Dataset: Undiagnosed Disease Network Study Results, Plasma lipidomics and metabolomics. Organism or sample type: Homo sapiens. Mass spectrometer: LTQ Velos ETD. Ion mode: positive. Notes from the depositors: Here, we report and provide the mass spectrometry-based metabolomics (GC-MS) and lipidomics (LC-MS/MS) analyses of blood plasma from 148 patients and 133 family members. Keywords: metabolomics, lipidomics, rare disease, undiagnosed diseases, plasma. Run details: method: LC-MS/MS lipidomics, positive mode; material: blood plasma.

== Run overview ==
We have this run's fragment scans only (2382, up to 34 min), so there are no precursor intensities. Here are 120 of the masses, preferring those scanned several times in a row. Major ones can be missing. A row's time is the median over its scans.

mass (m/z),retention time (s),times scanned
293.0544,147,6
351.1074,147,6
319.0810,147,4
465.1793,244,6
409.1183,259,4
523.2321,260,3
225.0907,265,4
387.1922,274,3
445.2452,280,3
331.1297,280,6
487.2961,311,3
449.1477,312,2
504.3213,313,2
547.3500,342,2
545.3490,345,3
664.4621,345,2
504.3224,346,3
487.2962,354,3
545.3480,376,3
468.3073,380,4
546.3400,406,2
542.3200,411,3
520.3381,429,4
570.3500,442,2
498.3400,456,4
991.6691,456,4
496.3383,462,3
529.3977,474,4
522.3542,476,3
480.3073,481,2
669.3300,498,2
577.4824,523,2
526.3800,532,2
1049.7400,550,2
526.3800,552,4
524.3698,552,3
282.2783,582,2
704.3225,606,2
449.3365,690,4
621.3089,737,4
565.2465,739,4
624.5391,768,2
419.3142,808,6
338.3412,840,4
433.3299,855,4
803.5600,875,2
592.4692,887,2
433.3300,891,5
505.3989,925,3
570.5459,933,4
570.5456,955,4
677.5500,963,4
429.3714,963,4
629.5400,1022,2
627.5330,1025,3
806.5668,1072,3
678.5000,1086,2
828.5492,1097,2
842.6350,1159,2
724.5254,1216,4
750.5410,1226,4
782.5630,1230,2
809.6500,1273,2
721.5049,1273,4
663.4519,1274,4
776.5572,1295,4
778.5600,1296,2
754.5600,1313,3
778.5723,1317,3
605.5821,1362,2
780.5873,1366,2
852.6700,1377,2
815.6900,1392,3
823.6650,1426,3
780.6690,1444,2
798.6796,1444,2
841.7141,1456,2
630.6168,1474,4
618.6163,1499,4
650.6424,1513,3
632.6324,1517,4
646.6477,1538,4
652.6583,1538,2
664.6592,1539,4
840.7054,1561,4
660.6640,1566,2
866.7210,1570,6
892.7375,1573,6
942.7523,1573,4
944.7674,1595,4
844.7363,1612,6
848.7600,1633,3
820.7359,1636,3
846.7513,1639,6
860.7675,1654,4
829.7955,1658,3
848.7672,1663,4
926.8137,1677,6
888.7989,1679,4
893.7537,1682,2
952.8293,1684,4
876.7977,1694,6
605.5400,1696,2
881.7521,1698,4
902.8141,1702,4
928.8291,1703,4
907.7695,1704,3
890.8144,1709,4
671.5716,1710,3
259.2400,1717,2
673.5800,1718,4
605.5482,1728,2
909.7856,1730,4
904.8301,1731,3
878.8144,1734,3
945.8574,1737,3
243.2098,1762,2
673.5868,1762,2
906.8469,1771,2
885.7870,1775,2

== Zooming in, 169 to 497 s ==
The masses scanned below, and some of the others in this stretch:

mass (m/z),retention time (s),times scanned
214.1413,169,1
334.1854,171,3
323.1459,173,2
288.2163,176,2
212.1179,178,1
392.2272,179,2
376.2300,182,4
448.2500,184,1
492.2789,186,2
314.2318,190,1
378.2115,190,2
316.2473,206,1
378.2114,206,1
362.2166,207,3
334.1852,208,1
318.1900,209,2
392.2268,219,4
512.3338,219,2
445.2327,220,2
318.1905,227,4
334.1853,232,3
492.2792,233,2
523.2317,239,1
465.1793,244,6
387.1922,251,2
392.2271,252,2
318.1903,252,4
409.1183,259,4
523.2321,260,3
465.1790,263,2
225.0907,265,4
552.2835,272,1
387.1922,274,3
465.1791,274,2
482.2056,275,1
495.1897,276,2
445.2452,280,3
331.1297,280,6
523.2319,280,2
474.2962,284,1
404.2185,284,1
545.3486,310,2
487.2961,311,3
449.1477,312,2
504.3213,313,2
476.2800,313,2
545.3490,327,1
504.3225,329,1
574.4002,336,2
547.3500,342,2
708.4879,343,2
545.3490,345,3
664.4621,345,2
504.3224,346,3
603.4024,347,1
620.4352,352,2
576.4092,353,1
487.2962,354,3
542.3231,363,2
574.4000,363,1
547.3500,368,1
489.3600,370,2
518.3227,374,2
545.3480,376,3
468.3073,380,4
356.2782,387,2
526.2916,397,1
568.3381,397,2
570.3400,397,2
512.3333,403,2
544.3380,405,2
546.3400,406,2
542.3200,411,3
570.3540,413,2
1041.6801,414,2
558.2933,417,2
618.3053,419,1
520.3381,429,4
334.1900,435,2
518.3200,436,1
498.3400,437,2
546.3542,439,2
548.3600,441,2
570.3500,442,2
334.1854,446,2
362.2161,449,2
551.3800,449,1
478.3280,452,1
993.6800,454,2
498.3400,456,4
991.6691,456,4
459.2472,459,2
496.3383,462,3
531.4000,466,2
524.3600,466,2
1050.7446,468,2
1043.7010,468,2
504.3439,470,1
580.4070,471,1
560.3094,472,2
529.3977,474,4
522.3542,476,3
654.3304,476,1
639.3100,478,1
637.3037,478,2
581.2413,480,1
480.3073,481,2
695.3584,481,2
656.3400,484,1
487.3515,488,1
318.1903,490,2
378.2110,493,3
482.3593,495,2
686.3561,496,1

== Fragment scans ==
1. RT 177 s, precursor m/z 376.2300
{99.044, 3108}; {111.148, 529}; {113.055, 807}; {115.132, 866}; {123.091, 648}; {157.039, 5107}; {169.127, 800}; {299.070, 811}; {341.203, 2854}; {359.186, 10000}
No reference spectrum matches. No confident formula. Low-mass fragments fit 123.091 C7H11N2+, 99.044 C5H7O2+.

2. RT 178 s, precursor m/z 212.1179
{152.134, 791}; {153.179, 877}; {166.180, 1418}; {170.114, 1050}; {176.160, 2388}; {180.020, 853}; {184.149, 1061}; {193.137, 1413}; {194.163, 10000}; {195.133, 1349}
Tentative composition C13H14N3+. This scan alone may not settle the call.

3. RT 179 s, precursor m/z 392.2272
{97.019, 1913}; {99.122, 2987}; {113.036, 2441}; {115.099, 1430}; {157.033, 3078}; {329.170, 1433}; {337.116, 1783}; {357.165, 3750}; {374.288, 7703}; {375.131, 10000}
Tentative composition C19H30N5O4+. This scan alone may not settle the call. Some main peaks are unassigned, so the spectrum may be mixed.

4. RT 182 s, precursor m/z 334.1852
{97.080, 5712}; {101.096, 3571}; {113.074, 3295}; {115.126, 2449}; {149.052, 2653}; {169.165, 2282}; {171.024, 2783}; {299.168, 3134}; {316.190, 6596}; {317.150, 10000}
The ion is C15H28NO7+. This scan alone may not settle the call. Some main peaks are unassigned, so the spectrum may be mixed.

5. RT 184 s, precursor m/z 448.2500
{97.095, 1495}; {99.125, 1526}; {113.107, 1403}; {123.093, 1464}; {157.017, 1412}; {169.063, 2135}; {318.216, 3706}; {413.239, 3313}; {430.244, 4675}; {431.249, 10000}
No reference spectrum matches. No confident formula. Low-mass fragments fit 113.107 C6H13N2+.

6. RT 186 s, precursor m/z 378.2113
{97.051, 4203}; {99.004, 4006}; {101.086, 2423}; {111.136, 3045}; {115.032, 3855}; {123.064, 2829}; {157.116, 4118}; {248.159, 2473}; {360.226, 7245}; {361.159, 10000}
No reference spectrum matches. No confident formula. Low-mass fragments fit 97.051 C3H5N4+.

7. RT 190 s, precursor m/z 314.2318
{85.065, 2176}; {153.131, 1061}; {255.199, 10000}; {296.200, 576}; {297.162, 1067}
The ion is C17H32NO4+. This scan alone may not settle the call.

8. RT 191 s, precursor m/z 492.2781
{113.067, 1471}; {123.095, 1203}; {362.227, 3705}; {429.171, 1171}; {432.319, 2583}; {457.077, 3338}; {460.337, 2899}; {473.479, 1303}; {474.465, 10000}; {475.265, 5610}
Tentative composition C23H42NO10+. This scan alone may not settle the call.

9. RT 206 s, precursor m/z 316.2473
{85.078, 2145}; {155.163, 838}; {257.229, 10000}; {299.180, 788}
Tentative composition C17H34NO4+. This scan alone may not settle the call.

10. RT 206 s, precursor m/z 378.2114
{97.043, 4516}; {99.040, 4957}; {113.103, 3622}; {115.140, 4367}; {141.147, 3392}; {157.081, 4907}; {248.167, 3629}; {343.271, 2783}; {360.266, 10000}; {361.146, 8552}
Tentative composition C17H32NO8+. This scan alone may not settle the call. Some main peaks are unassigned, so the spectrum may be mixed.

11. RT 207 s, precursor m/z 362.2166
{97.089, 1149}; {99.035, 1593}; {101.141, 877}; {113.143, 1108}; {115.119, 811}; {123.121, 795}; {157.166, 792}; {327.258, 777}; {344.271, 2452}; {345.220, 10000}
The ion is C17H32NO7+. This scan alone may not settle the call.

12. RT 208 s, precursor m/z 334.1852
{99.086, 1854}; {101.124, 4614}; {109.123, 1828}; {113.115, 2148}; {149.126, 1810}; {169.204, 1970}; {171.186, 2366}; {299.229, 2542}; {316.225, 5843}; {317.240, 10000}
The ion is C15H28NO7+. This scan alone may not settle the call. Some main peaks are unassigned, so the spectrum may be mixed.

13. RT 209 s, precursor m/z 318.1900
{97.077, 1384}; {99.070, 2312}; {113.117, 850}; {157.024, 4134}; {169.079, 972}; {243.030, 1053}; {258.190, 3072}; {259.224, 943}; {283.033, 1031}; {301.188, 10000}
The ion is C15H28NO6+. This scan alone may not settle the call.

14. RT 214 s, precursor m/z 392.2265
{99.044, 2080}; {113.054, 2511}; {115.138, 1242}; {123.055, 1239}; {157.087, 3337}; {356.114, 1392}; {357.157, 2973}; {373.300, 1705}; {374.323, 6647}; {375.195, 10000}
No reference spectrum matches. No confident formula. Low-mass fragments fit 123.055 C6H7N2O+, 99.044 C5H7O2+.

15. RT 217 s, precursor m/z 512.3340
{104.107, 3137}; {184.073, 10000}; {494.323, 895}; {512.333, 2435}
Tentatively the lipid LPC 16:0;O (C24H50NO8P, [M+H]+).
Fragment ions:
- 512.333 C24H51NO8P+ (precursor)
- 494.323 C24H49NO7P+ (H2O lost)
- 184.073 C5H15NO4P+
- 104.107 C5H14NO+

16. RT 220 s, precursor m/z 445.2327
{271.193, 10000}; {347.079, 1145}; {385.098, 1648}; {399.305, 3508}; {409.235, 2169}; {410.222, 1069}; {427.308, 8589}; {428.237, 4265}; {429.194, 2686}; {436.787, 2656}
Tentative composition C24H33N2O6+. This scan alone may not settle the call.

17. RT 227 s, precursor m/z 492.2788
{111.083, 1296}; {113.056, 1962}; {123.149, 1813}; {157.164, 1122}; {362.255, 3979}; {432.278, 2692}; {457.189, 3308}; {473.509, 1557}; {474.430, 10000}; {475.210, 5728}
The ion is C23H42NO10+. This scan alone may not settle the call.

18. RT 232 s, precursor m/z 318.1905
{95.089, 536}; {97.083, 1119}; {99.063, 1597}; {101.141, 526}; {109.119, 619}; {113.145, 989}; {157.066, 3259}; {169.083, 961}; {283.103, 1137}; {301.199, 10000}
The ion is C15H28NO6+. This scan alone may not settle the call. Some main peaks are unassigned, so the spectrum may be mixed.

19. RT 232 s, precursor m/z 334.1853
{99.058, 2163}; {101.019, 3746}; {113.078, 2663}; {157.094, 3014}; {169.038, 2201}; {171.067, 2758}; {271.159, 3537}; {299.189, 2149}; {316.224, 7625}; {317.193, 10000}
The ion is C15H28NO7+. This scan alone may not settle the call.

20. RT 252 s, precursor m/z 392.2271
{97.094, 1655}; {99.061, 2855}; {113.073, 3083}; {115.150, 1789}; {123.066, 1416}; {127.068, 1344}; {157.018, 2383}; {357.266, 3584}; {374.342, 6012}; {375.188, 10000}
Tentative composition C18H34NO8+. This scan alone may not settle the call.

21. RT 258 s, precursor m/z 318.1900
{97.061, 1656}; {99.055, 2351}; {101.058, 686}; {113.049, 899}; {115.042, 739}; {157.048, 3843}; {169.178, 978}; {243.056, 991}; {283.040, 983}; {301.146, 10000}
The ion is C15H28NO6+. This scan alone may not settle the call. Some main peaks are unassigned, so the spectrum may be mixed.

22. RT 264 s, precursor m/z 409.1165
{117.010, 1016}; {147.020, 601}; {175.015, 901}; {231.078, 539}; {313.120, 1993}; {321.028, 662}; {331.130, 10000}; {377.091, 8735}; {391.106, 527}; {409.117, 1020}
Likely metal adduct ion.

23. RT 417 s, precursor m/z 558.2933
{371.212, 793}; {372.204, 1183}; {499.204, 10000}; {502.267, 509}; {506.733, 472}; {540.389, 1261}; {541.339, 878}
The ion is C26H50KNO7P+. Another ion of the same compound would help confirm this. Some main peaks are unassigned, so the spectrum may be mixed.

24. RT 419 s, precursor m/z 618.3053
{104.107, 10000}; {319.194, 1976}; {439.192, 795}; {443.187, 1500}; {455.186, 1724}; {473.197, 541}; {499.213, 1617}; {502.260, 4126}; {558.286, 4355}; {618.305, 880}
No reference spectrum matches. No confident formula. Precursor loses C2H4O2 to 558.286. Low-mass fragments fit 104.107 C5H14NO+. Possible markers: 104.107 (choline).

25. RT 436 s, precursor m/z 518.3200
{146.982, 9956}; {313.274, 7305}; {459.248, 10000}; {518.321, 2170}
Tentatively the lipid LPC 16:0 (C24H50NO7P, [M+Na]+).
Fragment ions:
- 518.321 C24H50NNaO7P+ (precursor)
- 459.248 C21H41NaO7P+ (C3H9N lost)
- 313.274 C19H37O3+
- 146.982 C2H5NaO4P+

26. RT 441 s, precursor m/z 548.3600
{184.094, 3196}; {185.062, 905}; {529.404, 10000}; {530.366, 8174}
Tentative composition C28H53NO7P+. What was isolated is the M+2 isotope of that ion.

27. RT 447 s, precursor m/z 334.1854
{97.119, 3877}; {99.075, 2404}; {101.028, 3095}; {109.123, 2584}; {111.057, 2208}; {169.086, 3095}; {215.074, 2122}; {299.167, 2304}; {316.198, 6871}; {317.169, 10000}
The ion is C15H28NO7+. This scan alone may not settle the call.

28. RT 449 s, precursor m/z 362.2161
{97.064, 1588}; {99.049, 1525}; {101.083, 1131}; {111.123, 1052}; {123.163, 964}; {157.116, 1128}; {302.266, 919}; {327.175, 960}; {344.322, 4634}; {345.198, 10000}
The ion is C17H32NO7+. This scan alone may not settle the call.

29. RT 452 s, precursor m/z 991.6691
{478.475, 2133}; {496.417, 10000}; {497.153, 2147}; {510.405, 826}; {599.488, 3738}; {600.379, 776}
The ion is C48H101N2O14P2+. This scan alone may not settle the call.
Fragment ions:
- 600.379 C28H60NO8P2+
- 599.488 C35H67O7+
- 510.405 C30H57NO3P+

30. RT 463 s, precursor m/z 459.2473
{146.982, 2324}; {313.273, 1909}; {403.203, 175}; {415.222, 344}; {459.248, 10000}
Tentatively C=COP(=O)(O)OCC(O)COC(=O)CCCCCCCCCCCCCCC or a related isomer (C21H41O7P, [M+Na]+). Class: Glycerophospholipids.
Fragment ions:
- 459.248 C21H41NaO7P+ (precursor)
- 313.273 C19H37O3+
- 146.982 C2H5NaO4P+
Chance of each structure for C21H41O7P [M+Na]+:
- C=COP(=O)(O)OCC(O)COC(=O)CCCCCCCCCCCCCCC (0.25)
- CCCCCCCCCCCCCCCC(=O)OCC(O)COP1(=O)OCCO1 (in silico) (0.10)
- something else (0.65)

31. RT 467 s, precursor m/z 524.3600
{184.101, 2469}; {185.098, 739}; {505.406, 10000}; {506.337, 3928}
The ion is C26H53NO7P+. What was isolated is the M+2 isotope of that ion.

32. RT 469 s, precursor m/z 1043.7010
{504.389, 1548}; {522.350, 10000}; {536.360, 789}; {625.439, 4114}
The ion is C52H105N2O14P2+. This scan alone may not settle the call. Some main peaks are unassigned, so the spectrum may be mixed.

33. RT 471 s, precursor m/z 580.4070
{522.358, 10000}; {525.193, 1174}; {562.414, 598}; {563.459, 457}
Tentative composition C28H59N3O7P+. This scan alone may not settle the call.

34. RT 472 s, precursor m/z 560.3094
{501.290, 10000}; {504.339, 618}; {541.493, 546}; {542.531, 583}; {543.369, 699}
The ion is C26H52KNO7P+. This scan alone may not settle the call. Some main peaks are unassigned, so the spectrum may be mixed.

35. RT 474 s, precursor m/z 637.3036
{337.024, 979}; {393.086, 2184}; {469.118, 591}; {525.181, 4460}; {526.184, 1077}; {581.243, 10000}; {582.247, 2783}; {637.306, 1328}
Tentative composition C33H51O8P2+.
Fragment ions:
- 637.306 C33H51O8P2+ (precursor)
- 581.243 C29H43O8P2+ (C4H8 lost)
- 525.181 C25H35O8P2+
- 469.118 C21H27O8P2+
- 393.086 C15H23O8P2+
- 337.024 C11H15O8P2+
Chance of each structure for C33H50O8P2 [M+H]+:
- CC(C)(C)c1ccc(OP2(=O)OCC3(CO2)COP(=O)(Oc2ccc(C(C)(C)C)cc2C(C)(C)C)OC3)c(C(C)(C)C)c1 (0.47)
- something else (0.53)

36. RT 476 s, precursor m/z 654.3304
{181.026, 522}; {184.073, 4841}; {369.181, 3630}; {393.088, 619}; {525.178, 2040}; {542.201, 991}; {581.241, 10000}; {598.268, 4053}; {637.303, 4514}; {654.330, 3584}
Tentative composition C33H54NO8P2+. This scan alone may not settle the call.
Fragment ions:
- 654.330 C33H54NO8P2+ (precursor)
- 637.303 C33H51O8P2+ (NH3 lost)
- 598.268 C29H46NO8P2+ (C4H8 lost)
- 581.241 C29H43O8P2+ (C4H11N lost)
- 525.178 C25H35O8P2+
- 369.181 C19H30O5P+
- 184.073 C5H15NO4P+
- 181.026 C5H10O5P+

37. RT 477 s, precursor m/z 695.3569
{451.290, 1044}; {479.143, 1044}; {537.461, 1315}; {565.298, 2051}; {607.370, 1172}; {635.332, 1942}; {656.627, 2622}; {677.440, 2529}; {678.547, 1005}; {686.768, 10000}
Tentative composition C35H57N2O8P2+. Another ion of the same compound would help confirm this.

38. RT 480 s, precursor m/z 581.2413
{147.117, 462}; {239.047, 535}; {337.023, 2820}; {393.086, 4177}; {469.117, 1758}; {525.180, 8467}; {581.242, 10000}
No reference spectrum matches. Candidate ion formulas, none certain: C29H43O8P2+ 0.23. Precursor loses C4H8 to 525.180. Low-mass fragments fit 147.117 C11H15+.

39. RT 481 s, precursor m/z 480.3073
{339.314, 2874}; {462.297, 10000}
Ion C23H47NO7P+, likely [M+H]+ of C23H46NO7P; structure open. Class: Glycerophospholipids. This scan alone may not settle the call.
Fragment ions:
- 462.297 C23H45NO6P+ (H2O lost)

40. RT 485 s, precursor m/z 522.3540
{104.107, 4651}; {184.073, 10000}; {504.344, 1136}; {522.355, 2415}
lysophosphatidylcholine; LPC 18:1; C26H52NO7P; [M+H]+. Double-bond position and branching are not determined.
Fragment ions:
- 522.355 C26H53NO7P+ (precursor)
- 504.344 C26H51NO6P+ (H2O lost)
- 184.073 C5H15NO4P+
- 104.107 C5H14NO+

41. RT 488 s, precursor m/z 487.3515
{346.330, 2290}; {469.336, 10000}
Tentative composition C29H47N2O4+. This scan alone may not settle the call.

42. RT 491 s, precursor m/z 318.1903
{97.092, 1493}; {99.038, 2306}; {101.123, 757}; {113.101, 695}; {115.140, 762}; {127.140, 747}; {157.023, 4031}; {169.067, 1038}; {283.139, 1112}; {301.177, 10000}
The ion is C15H28NO6+. This scan alone may not settle the call. Some main peaks are unassigned, so the spectrum may be mixed.

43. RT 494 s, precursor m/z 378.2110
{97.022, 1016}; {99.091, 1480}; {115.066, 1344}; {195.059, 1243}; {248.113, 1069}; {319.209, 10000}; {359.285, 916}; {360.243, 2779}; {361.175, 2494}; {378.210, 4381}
Tentative composition C17H32NO8+. This scan alone may not settle the call.

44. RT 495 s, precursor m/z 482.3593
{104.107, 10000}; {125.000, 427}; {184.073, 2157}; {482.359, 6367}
Probably LPC O-16:0, C24H52NO6P, as [M+H]+.
Fragment ions:
- 482.359 C24H53NO6P+ (precursor)
- 184.073 C5H15NO4P+
- 125.000 C2H6O4P+
- 104.107 C5H14NO+

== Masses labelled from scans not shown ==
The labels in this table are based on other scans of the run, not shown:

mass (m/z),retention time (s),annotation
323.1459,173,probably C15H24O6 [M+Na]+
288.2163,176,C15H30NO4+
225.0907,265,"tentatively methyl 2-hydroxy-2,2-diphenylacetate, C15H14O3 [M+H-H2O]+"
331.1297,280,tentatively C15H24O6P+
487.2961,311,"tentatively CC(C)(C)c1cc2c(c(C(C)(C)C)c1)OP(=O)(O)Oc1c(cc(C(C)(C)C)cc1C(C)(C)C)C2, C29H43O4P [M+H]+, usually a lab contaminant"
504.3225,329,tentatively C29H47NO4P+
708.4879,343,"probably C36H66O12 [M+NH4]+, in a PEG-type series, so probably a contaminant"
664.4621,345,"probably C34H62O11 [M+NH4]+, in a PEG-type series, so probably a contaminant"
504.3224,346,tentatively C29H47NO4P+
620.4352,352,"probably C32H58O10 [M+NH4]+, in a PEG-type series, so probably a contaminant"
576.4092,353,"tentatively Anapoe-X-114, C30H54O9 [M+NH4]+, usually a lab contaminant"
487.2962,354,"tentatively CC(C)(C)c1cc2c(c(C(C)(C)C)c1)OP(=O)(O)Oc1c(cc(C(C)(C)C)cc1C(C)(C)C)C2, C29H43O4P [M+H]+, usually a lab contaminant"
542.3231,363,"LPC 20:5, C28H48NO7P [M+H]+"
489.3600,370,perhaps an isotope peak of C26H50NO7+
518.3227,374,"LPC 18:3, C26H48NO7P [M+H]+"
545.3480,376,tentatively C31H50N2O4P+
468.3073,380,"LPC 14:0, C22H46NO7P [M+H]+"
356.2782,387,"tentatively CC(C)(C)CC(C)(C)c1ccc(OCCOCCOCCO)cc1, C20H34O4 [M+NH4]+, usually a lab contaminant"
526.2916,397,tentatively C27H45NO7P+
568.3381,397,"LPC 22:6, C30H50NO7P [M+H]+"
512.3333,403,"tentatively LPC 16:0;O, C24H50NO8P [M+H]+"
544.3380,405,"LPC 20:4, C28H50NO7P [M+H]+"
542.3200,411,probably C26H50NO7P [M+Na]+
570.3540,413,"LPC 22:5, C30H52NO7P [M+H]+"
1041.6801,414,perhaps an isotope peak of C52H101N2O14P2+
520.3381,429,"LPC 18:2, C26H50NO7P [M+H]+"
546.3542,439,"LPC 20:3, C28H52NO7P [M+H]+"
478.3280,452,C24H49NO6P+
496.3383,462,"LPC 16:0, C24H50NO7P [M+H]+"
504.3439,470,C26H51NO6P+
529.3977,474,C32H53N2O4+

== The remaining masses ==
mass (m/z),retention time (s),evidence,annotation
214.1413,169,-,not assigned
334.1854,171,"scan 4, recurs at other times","probably C15H28NO7+ (the spectrum may be mixed) (perhaps background, or a peak's tail)"
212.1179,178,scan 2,tentatively C13H14N3+
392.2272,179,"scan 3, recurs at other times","tentatively C19H30N5O4+ (the spectrum may be mixed) (perhaps background, or a peak's tail)"
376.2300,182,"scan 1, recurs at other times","not assigned (perhaps background, or a peak's tail)"
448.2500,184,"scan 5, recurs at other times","not assigned (perhaps background, or a peak's tail)"
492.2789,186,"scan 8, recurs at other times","tentatively C23H42NO10+ (perhaps background, or a peak's tail)"
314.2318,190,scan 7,probably C17H32NO4+
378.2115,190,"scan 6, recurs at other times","not assigned (perhaps background, or a peak's tail)"
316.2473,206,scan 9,tentatively C17H34NO4+
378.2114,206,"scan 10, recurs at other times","tentatively C17H32NO8+ (the spectrum may be mixed) (perhaps background, or a peak's tail)"
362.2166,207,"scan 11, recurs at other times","probably C17H32NO7+ (perhaps background, or a peak's tail)"
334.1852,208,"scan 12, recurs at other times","probably C15H28NO7+ (the spectrum may be mixed) (perhaps background, or a peak's tail)"
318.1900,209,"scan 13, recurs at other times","probably C15H28NO6+ (perhaps background, or a peak's tail)"
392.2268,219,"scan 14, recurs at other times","not assigned (perhaps background, or a peak's tail)"
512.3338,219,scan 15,"tentatively LPC 16:0;O, C24H50NO8P [M+H]+"
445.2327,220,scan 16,tentatively C24H33N2O6+
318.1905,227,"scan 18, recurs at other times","probably C15H28NO6+ (the spectrum may be mixed) (perhaps background, or a peak's tail)"
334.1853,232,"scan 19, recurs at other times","probably C15H28NO7+ (perhaps background, or a peak's tail)"
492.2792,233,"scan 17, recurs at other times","probably C23H42NO10+ (perhaps background, or a peak's tail)"
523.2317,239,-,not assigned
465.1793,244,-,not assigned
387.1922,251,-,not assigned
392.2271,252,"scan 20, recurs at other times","tentatively C18H34NO8+ (perhaps background, or a peak's tail)"
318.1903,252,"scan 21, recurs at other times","probably C15H28NO6+ (the spectrum may be mixed) (perhaps background, or a peak's tail)"
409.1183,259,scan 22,probably a metal adduct ion
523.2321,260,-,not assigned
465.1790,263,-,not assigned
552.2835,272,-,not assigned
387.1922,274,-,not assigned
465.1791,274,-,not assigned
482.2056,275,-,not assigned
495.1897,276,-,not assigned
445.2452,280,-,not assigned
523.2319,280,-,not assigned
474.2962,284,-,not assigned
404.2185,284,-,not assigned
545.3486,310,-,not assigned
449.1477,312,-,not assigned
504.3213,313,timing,"probably [M+NH4]+ of the molecule that gives 487.2961 (C29H43O4P), usually a lab contaminant"
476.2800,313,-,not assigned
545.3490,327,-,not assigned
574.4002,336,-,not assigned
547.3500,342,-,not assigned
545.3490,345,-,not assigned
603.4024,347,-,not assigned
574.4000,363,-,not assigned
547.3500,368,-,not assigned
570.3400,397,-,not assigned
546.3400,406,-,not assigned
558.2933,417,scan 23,probably C26H50KNO7P+ (the spectrum may be mixed)
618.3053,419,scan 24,not assigned
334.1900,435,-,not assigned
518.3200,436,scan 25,"tentatively LPC 16:0, C24H50NO7P [M+Na]+"
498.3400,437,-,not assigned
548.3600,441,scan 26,perhaps an isotope peak of C28H53NO7P+
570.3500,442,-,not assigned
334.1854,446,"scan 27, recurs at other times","probably C15H28NO7+ (perhaps background, or a peak's tail)"
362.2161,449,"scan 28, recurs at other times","probably C17H32NO7+ (perhaps background, or a peak's tail)"
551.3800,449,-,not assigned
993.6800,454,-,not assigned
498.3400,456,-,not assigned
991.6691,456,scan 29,probably C48H101N2O14P2+
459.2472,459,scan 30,"tentatively C=COP(=O)(O)OCC(O)COC(=O)CCCCCCCCCCCCCCC or an isomer, C21H41O7P [M+Na]+"
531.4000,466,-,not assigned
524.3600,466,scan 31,perhaps an isotope peak of C26H53NO7P+
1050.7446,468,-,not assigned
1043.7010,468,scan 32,probably C52H105N2O14P2+ (the spectrum may be mixed)
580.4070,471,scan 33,tentatively C28H59N3O7P+
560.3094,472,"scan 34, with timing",probably [M+K]+ of the molecule that gives 522.3542 (LPC 18:1)
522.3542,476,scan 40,"LPC 18:1, C26H52NO7P [M+H]+"
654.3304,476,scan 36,tentatively C33H54NO8P2+
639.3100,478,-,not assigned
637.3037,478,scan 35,tentatively C33H51O8P2+
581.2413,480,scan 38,not assigned
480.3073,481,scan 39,probably C23H46NO7P [M+H]+
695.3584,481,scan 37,tentatively C35H57N2O8P2+
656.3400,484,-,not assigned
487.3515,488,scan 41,tentatively C29H47N2O4+
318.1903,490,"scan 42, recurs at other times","probably C15H28NO6+ (the spectrum may be mixed) (perhaps background, or a peak's tail)"
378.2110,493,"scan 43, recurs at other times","tentatively C17H32NO8+ (perhaps background, or a peak's tail)"
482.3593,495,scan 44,"likely LPC O-16:0, C24H52NO6P [M+H]+"
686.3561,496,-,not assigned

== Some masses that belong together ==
- At 311 s, 2 masses probably come from one molecule, tentatively CC(C)(C)c1cc2c(c(C(C)(C)C)c1)OP(=O)(O)Oc1c(cc(C(C)(C)C)cc1C(C)(C)C)C2 (C29H43O4P), usually a lab contaminant: 487.2961 [M+H]+ and 504.3213 [M+NH4]+.
- At 476 s, 2 masses probably come from one molecule, LPC 18:1 (C26H52NO7P): 522.3542 [M+H]+ and 560.3094 [M+K]+.